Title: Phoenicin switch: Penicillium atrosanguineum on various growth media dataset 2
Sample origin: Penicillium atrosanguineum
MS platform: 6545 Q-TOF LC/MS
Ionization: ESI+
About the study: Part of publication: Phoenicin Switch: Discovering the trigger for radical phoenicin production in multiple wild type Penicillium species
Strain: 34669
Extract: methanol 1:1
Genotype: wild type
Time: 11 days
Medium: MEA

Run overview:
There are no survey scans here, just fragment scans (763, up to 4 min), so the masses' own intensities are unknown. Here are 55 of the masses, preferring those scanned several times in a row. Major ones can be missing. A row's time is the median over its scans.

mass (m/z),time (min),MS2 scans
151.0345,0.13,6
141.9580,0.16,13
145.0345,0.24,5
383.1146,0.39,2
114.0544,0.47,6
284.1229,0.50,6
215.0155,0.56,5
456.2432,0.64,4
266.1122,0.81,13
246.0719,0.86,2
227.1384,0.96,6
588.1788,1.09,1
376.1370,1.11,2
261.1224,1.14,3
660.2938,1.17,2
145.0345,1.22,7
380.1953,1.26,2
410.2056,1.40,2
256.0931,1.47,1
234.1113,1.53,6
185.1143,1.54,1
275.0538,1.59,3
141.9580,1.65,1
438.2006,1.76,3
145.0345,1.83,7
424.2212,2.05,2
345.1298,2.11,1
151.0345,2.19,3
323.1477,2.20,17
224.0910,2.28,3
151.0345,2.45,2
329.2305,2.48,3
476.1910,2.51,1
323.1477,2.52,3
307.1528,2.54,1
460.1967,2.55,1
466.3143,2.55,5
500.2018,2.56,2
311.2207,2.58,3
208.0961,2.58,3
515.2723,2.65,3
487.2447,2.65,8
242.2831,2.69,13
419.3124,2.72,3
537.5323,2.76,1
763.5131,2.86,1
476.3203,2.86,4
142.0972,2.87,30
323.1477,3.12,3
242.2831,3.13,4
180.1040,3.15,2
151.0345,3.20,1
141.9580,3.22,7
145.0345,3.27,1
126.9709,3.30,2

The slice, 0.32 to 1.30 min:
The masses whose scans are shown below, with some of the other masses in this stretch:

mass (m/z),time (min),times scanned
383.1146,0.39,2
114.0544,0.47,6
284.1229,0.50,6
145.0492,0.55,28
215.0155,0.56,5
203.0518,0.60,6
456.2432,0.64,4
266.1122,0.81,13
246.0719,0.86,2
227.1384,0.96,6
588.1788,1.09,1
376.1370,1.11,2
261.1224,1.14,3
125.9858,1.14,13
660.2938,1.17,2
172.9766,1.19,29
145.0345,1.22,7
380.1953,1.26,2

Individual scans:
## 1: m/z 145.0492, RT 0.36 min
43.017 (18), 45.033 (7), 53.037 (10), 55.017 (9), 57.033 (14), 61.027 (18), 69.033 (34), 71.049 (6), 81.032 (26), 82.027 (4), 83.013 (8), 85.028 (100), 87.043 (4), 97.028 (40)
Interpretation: Composition C6H9O4+; not identified further. (p = 1.00).
Fragment ions:
- 97.028 = C5H5O2+ (loss of CH4O2)
- 87.043 = C4H7O2+ (loss of C2H2O2)
- 85.028 = C4H5O2+ (loss of C2H4O2)
- 83.013 = C4H3O2+ (loss of C2H6O2)
- 81.032 = C5H5O+ (loss of CH2O2 + H2O)
- 71.049 = C4H7O+ (loss of C2H2O3)
- 69.033 = C4H5O+ (loss of C2H4O3)
- 61.027 = C2H5O2+ (loss of C4H4O2)
- 57.033 = C3H5O+ (loss of C3H4O3)
- 55.017 = C3H3O+ (loss of C3H6O3)
- 53.037 = C4H5+ (loss of C2H4O4)
- 45.033 = C2H5O+
- 43.017 = C2H3O+

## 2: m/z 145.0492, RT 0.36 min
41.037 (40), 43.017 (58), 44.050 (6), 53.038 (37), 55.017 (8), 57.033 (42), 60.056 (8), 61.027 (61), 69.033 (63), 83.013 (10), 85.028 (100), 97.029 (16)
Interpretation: Composition C6H9O4+; not identified further. (p = 1.00).
Fragment ions:
- 97.029 = C5H5O2+ (loss of CH4O2)
- 85.028 = C4H5O2+ (loss of C2H4O2)
- 83.013 = C4H3O2+ (loss of C2H6O2)
- 69.033 = C4H5O+ (loss of C2H4O3)
- 61.027 = C2H5O2+ (loss of C4H4O2)
- 57.033 = C3H5O+ (loss of C3H4O3)
- 55.017 = C3H3O+ (loss of C3H6O3)
- 53.038 = C4H5+ (loss of C2H4O4)
- 43.017 = C2H3O+
- 41.037 = C3H5+

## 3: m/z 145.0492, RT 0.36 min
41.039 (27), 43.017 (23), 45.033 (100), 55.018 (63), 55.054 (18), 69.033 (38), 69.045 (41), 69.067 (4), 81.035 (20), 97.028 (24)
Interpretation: Tentative composition C6H9O4+. (p = 0.86).
Fragment ions:
- 97.028 = C5H5O2+ (loss of CH4O2)
- 81.035 = C5H5O+ (loss of CH2O2 + H2O)
- 69.033 = C4H5O+ (loss of C2H4O3)
- 55.054 = C4H7+ (loss of C2H2O4)
- 55.018 = C3H3O+ (loss of C3H6O3)
- 45.033 = C2H5O+
- 43.017 = C2H3O+
- 41.039 = C3H5+

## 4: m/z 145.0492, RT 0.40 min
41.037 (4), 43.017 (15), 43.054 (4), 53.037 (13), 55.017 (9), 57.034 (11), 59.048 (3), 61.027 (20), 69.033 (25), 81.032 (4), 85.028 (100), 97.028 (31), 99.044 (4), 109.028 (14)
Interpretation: Composition C6H9O4+; not identified further. (p = 1.00).
Fragment ions:
- 109.028 = C6H5O2+ (loss of 2 H2O)
- 97.028 = C5H5O2+ (loss of CH4O2)
- 85.028 = C4H5O2+ (loss of C2H4O2)
- 81.032 = C5H5O+ (loss of CH2O2 + H2O)
- 69.033 = C4H5O+ (loss of C2H4O3)
- 61.027 = C2H5O2+ (loss of C4H4O2)
- 57.034 = C3H5O+ (loss of C3H4O3)
- 55.017 = C3H3O+ (loss of C3H6O3)
- 53.037 = C4H5+ (loss of C2H4O4)
- 43.054 = C3H7+
- 43.017 = C2H3O+

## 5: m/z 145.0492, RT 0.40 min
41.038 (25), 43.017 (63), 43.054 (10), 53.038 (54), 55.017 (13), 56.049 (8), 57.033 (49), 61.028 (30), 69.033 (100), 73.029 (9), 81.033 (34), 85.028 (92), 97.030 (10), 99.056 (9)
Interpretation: Composition C6H9O4+; not identified further. (p = 1.00).
Fragment ions:
- 85.028 = C4H5O2+ (loss of C2H4O2)
- 81.033 = C5H5O+ (loss of CH2O2 + H2O)
- 73.029 = C3H5O2+ (loss of C3H4O2)
- 69.033 = C4H5O+ (loss of C2H4O3)
- 61.028 = C2H5O2+ (loss of C4H4O2)
- 57.033 = C3H5O+ (loss of C3H4O3)
- 55.017 = C3H3O+ (loss of C3H6O3)
- 53.038 = C4H5+ (loss of C2H4O4)
- 43.054 = C3H7+
- 43.017 = C2H3O+
- 41.038 = C3H5+

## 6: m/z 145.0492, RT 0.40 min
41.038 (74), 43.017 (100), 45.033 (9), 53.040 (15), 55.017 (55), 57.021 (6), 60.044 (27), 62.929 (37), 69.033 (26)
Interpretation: Composition C6H9O4+; not identified further. (p = 0.99).
Fragment ions:
- 69.033 = C4H5O+ (loss of C2H4O3)
- 55.017 = C3H3O+ (loss of C3H6O3)
- 53.040 = C4H5+ (loss of C2H4O4)
- 45.033 = C2H5O+
- 43.017 = C2H3O+
- 41.038 = C3H5+

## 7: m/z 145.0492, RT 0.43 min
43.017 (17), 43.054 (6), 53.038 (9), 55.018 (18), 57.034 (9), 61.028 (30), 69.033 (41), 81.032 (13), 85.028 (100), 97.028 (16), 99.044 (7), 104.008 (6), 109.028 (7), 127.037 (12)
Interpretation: Composition C6H9O4+; not identified further. (p = 1.00).
Fragment ions:
- 127.037 = C6H7O3+ (loss of H2O)
- 109.028 = C6H5O2+ (loss of 2 H2O)
- 99.044 = C5H7O2+ (loss of CH2O2)
- 97.028 = C5H5O2+ (loss of CH4O2)
- 85.028 = C4H5O2+ (loss of C2H4O2)
- 81.032 = C5H5O+ (loss of CH2O2 + H2O)
- 69.033 = C4H5O+ (loss of C2H4O3)
- 61.028 = C2H5O2+ (loss of C4H4O2)
- 57.034 = C3H5O+ (loss of C3H4O3)
- 55.018 = C3H3O+ (loss of C3H6O3)
- 53.038 = C4H5+ (loss of C2H4O4)
- 43.054 = C3H7+
- 43.017 = C2H3O+

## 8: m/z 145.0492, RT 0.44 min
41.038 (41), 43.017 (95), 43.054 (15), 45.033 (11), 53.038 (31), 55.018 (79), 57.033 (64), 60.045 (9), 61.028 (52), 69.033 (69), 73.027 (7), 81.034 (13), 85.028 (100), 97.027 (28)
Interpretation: Composition C6H9O4+; not identified further. (p = 1.00).
Fragment ions:
- 97.027 = C5H5O2+ (loss of CH4O2)
- 85.028 = C4H5O2+ (loss of C2H4O2)
- 81.034 = C5H5O+ (loss of CH2O2 + H2O)
- 73.027 = C3H5O2+ (loss of C3H4O2)
- 69.033 = C4H5O+ (loss of C2H4O3)
- 61.028 = C2H5O2+ (loss of C4H4O2)
- 57.033 = C3H5O+ (loss of C3H4O3)
- 55.018 = C3H3O+ (loss of C3H6O3)
- 53.038 = C4H5+ (loss of C2H4O4)
- 45.033 = C2H5O+
- 43.054 = C3H7+
- 43.017 = C2H3O+
- 41.038 = C3H5+

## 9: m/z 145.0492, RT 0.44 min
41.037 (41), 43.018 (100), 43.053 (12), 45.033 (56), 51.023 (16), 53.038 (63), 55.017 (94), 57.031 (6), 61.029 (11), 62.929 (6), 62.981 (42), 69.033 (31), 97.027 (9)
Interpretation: Composition C6H9O4+; not identified further. (p = 0.99).
Fragment ions:
- 97.027 = C5H5O2+ (loss of CH4O2)
- 69.033 = C4H5O+ (loss of C2H4O3)
- 61.029 = C2H5O2+ (loss of C4H4O2)
- 55.017 = C3H3O+ (loss of C3H6O3)
- 53.038 = C4H5+ (loss of C2H4O4)
- 51.023 = C4H3+ (loss of C2H6O4)
- 45.033 = C2H5O+
- 43.053 = C3H7+
- 43.018 = C2H3O+
- 41.037 = C3H5+

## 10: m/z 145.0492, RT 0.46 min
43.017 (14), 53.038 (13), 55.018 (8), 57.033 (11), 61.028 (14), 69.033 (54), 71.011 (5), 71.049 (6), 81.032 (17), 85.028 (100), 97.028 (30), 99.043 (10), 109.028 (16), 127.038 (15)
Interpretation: Composition C6H9O4+; not identified further. (p = 1.00).
Fragment ions:
- 127.038 = C6H7O3+ (loss of H2O)
- 109.028 = C6H5O2+ (loss of 2 H2O)
- 99.043 = C5H7O2+ (loss of CH2O2)
- 97.028 = C5H5O2+ (loss of CH4O2)
- 85.028 = C4H5O2+ (loss of C2H4O2)
- 81.032 = C5H5O+ (loss of CH2O2 + H2O)
- 71.049 = C4H7O+ (loss of C2H2O3)
- 71.011 = C3H3O2+ (loss of C3H6O2)
- 69.033 = C4H5O+ (loss of C2H4O3)
- 61.028 = C2H5O2+ (loss of C4H4O2)
- 57.033 = C3H5O+ (loss of C3H4O3)
- 55.018 = C3H3O+ (loss of C3H6O3)
- 53.038 = C4H5+ (loss of C2H4O4)
- 43.017 = C2H3O+

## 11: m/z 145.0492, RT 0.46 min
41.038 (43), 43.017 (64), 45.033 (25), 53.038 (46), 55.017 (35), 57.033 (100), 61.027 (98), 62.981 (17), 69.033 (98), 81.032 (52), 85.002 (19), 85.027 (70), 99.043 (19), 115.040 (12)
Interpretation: Composition C6H9O4+; not identified further. (p = 1.00).
Fragment ions:
- 115.040 = C5H7O3+ (loss of CH2O)
- 99.043 = C5H7O2+ (loss of CH2O2)
- 85.027 = C4H5O2+ (loss of C2H4O2)
- 81.032 = C5H5O+ (loss of CH2O2 + H2O)
- 69.033 = C4H5O+ (loss of C2H4O3)
- 61.027 = C2H5O2+ (loss of C4H4O2)
- 57.033 = C3H5O+ (loss of C3H4O3)
- 55.017 = C3H3O+ (loss of C3H6O3)
- 53.038 = C4H5+ (loss of C2H4O4)
- 45.033 = C2H5O+
- 43.017 = C2H3O+
- 41.038 = C3H5+

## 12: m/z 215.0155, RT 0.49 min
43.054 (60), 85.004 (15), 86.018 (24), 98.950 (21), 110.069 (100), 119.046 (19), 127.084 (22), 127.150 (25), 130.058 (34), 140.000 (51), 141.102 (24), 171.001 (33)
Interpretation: Tentative composition C6H8NaO7+. This scan alone may not settle the call. Some main peaks are unassigned, so the spectrum may be mixed.

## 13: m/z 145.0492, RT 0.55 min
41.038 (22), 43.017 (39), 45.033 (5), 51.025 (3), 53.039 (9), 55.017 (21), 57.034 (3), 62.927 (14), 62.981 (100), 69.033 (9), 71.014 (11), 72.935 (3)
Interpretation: Composition C6H9O4+; not identified further. Some main peaks are unassigned, so the spectrum may be mixed.

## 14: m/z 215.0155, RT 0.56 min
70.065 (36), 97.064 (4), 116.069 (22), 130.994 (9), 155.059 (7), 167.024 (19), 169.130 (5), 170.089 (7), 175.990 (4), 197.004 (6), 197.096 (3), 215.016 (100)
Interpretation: Neutral losses: H2O to 197.004.

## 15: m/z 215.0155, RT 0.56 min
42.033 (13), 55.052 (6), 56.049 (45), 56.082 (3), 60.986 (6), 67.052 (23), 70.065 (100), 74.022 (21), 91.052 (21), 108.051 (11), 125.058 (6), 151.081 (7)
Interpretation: Tentative formulas, best first: C4H11N2O4S2+ 0.17.

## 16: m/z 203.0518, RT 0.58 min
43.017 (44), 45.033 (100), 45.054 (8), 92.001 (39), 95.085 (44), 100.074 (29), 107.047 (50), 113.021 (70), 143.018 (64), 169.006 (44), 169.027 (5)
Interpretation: By mass alone: 45.033 C2H5O+, 43.017 C2H3O+.

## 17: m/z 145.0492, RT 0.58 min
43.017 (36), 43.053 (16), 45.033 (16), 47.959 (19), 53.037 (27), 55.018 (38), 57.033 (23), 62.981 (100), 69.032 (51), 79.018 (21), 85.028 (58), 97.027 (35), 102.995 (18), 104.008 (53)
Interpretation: Composition C6H9O4+; not identified further. (p = 0.97).
Fragment ions:
- 97.027 = C5H5O2+ (loss of CH4O2)
- 85.028 = C4H5O2+ (loss of C2H4O2)
- 79.018 = C5H3O+
- 69.032 = C4H5O+ (loss of C2H4O3)
- 57.033 = C3H5O+ (loss of C3H4O3)
- 55.018 = C3H3O+ (loss of C3H6O3)
- 53.037 = C4H5+ (loss of C2H4O4)
- 45.033 = C2H5O+
- 43.053 = C3H7+
- 43.017 = C2H3O+

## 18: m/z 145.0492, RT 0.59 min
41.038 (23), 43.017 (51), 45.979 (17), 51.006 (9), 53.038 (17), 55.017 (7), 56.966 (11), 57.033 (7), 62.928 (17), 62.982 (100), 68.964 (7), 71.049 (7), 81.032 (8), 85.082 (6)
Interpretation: Composition C6H9O4+; not identified further. Some main peaks are unassigned, so the spectrum may be mixed.

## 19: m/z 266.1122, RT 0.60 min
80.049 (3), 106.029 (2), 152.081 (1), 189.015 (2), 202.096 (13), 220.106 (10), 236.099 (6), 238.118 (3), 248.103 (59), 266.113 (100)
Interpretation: Composition C12H16N3O4+; not identified further. (p = 0.99).
Fragment ions:
- 266.113 = precursor
- 248.103 = C12H14N3O3+ (loss of H2O)
- 238.118 = C11H16N3O3+ (loss of CO)
- 220.106 = C11H14N3O2+ (loss of CH2O2)
- 202.096 = C11H12N3O+ (loss of CH2O2 + H2O)
- 80.049 = C5H6N+

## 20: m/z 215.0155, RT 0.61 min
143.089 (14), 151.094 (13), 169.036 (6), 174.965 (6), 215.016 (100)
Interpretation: Tentative composition C6H8NaO7+. This scan alone may not settle the call.

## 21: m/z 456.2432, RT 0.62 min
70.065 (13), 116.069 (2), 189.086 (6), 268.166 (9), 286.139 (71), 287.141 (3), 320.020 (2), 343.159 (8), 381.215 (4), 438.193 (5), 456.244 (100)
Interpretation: Ion C20H34N5O7+, likely [M+H]+ of C20H33N5O7; structure open. (p = 0.87). Class: Polypeptides. This scan alone may not settle the call.
Fragment ions:
- 456.244 = precursor
- 381.215 = C18H29N4O5+ (loss of C2H5NO2)
- 343.159 = C14H23N4O6+
- 286.139 = C12H20N3O5+
- 189.086 = C7H13N2O4+
- 70.065 = C4H8N+

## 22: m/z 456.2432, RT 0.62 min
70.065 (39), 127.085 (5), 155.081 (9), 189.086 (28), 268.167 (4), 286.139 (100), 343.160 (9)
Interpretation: Ion C20H34N5O7+, likely [M+H]+ of C20H33N5O7; structure open. (p = 0.91). Class: Polypeptides.
Fragment ions:
- 343.160 = C14H23N4O6+
- 286.139 = C12H20N3O5+
- 189.086 = C7H13N2O4+
- 155.081 = C7H11N2O2+
- 70.065 = C4H8N+

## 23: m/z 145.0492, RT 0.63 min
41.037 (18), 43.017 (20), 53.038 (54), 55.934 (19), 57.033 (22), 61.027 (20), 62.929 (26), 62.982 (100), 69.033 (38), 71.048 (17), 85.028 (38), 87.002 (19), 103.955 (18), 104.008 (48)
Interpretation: Tentative composition C6H9O4+. (p = 0.88).
Fragment ions:
- 85.028 = C4H5O2+ (loss of C2H4O2)
- 71.048 = C4H7O+ (loss of C2H2O3)
- 69.033 = C4H5O+ (loss of C2H4O3)
- 61.027 = C2H5O2+ (loss of C4H4O2)
- 57.033 = C3H5O+ (loss of C3H4O3)
- 53.038 = C4H5+ (loss of C2H4O4)
- 43.017 = C2H3O+
- 41.037 = C3H5+

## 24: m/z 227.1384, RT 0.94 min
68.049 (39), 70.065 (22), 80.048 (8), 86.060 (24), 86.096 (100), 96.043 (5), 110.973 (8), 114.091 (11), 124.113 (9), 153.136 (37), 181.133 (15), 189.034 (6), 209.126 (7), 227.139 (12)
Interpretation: Ion C11H19N2O3+, likely [M+H]+ of C11H18N2O3; structure open. (p = 0.97). Class: Carboxylic acids and derivatives.
Fragment ions:
- 227.139 = precursor
- 209.126 = C11H17N2O2+ (loss of H2O)
- 181.133 = C10H17N2O+ (loss of CH2O2)
- 153.136 = C9H17N2+ (loss of C2H2O3)
- 124.113 = C8H14N+
- 114.091 = C6H12NO+
- 96.043 = C5H6NO+
- 86.096 = C5H12N+
- 86.060 = C4H8NO+
- 80.048 = C5H6N+
- 70.065 = C4H8N+
- 68.049 = C4H6N+
Possible structures for C11H18N2O3 [M+H]+ (probability):
- CC(C)CC1NC(=O)C2C(O)CCN2C1=O: 29%
- CC(C)CC1N=C(O)C2CCC(O)N2C1=O: 15%
- cyclo(L-Leu-L-4-Hyp), CC(C)CC1NC(=O)C2CC(O)CN2C1=O: 14%
- CCC(C)C1NC(=O)C2C(O)CCN2C1=O: 5%
- cyclo(2-Hydroxy-Pro-Leu), CC(C)CC1NC(=O)C2(O)CCCN2C1=O: 5%
- not listed: 32%

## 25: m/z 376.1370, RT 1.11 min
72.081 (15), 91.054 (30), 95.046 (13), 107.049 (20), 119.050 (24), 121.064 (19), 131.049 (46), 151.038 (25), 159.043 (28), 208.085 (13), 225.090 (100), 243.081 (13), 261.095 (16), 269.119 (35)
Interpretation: Tentative composition C19H22NO7+. (p = 0.76).
Fragment ions:
- 269.119 = C17H17O3+
- 261.095 = C11H17O7+
- 243.081 = C18H11O+
- 225.090 = C15H13O2+
- 159.043 = C10H7O2+
- 151.038 = C8H7O3+
- 131.049 = C9H7O+
- 121.064 = C8H9O+
- 119.050 = C8H7O+
- 107.049 = C7H7O+
- 91.054 = C7H7+
- 72.081 = C4H10N+

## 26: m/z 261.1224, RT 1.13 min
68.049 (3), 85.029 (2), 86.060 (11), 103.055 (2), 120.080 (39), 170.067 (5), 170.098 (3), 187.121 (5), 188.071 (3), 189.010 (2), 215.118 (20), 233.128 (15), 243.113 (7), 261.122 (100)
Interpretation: Likely cyclo(-L-Phe-D-6-Hyp), O=C1C(Cc2ccccc2)N=C(O)C2(O)CCCN12 or a close isomer (C14H16N2O3, [M+H]+). (p = 0.72). Class: Carboxylic acids and derivatives.
Fragment ions:
- 261.122 = precursor
- 243.113 = C14H15N2O2+ (loss of H2O)
- 233.128 = C13H17N2O2+ (loss of CO)
- 215.118 = C13H15N2O+ (loss of CH2O2)
- 188.071 = C11H10NO2+ (loss of C3H7NO)
- 187.121 = C12H15N2+ (loss of C2H2O3)
- 120.080 = C8H10N+
- 103.055 = C8H7+
- 86.060 = C4H8NO+
- 85.029 = C4H5O2+
- 68.049 = C4H6N+

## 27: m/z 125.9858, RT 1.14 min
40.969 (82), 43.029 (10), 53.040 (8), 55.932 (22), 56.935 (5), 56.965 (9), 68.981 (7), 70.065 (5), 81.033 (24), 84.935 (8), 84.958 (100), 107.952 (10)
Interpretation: Likely inorganic or metal-containing ion. (p = 0.80)

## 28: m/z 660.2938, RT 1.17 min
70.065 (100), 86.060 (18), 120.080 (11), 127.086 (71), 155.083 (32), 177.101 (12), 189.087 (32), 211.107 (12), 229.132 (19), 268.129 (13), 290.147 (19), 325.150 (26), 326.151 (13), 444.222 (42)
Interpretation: Tentative composition C30H42N7O10+. (p = 0.59).
Fragment ions:
- 229.132 = C14H17N2O+
- 211.107 = C10H15N2O3+
- 177.101 = C10H13N2O+
- 155.083 = C7H11N2O2+
- 127.086 = C6H11N2O+
- 120.080 = C8H10N+
- 86.060 = C4H8NO+
- 70.065 = C4H8N+

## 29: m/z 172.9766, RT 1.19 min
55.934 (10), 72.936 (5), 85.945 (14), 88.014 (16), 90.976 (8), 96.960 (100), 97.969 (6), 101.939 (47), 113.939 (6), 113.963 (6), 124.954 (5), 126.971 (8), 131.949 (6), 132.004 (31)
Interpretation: Likely inorganic or metal-containing ion. (p = 0.80)

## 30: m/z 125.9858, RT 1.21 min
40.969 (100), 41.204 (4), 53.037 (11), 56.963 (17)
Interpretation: Likely inorganic or metal-containing ion. (p = 0.80)

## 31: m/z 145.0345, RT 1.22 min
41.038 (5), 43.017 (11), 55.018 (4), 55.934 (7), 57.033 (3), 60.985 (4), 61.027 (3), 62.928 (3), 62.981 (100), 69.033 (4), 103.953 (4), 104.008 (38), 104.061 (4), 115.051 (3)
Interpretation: Likely inorganic or metal-containing ion. This scan alone may not settle the call. (p = 0.65)

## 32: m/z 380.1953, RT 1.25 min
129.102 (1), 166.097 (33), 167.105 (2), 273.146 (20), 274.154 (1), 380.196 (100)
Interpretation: Tentative composition C22H26N3O3+. (p = 0.67).
Fragment ions:
- 380.196 = precursor
- 273.146 = C17H21O3+
- 167.105 = C10H15O2+
- 166.097 = C8H12N3O+

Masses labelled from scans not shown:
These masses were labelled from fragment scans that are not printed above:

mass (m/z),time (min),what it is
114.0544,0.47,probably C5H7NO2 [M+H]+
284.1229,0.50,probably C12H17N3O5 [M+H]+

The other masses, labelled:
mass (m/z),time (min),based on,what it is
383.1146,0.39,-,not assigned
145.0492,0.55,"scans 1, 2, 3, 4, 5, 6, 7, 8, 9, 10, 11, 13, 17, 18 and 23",C6H9O4+
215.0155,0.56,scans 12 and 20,tentatively C6H8NaO7+ (the spectrum may be mixed)
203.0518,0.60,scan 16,not assigned
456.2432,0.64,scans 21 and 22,probably C20H33N5O7 [M+H]+
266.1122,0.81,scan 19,C12H16N3O4+
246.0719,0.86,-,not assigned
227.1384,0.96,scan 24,probably C11H18N2O3 [M+H]+
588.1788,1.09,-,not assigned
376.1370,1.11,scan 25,tentatively C19H22NO7+
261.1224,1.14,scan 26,"likely cyclo(-L-Phe-D-6-Hyp) or an isomer, C14H16N2O3 [M+H]+"
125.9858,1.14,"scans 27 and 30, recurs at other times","probably an inorganic or metal-containing ion (perhaps background, or a peak's tail)"
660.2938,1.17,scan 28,tentatively C30H42N7O10+
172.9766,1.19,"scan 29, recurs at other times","probably an inorganic or metal-containing ion (perhaps background, or a peak's tail)"
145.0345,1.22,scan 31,probably an inorganic or metal-containing ion
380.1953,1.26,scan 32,tentatively C22H26N3O3+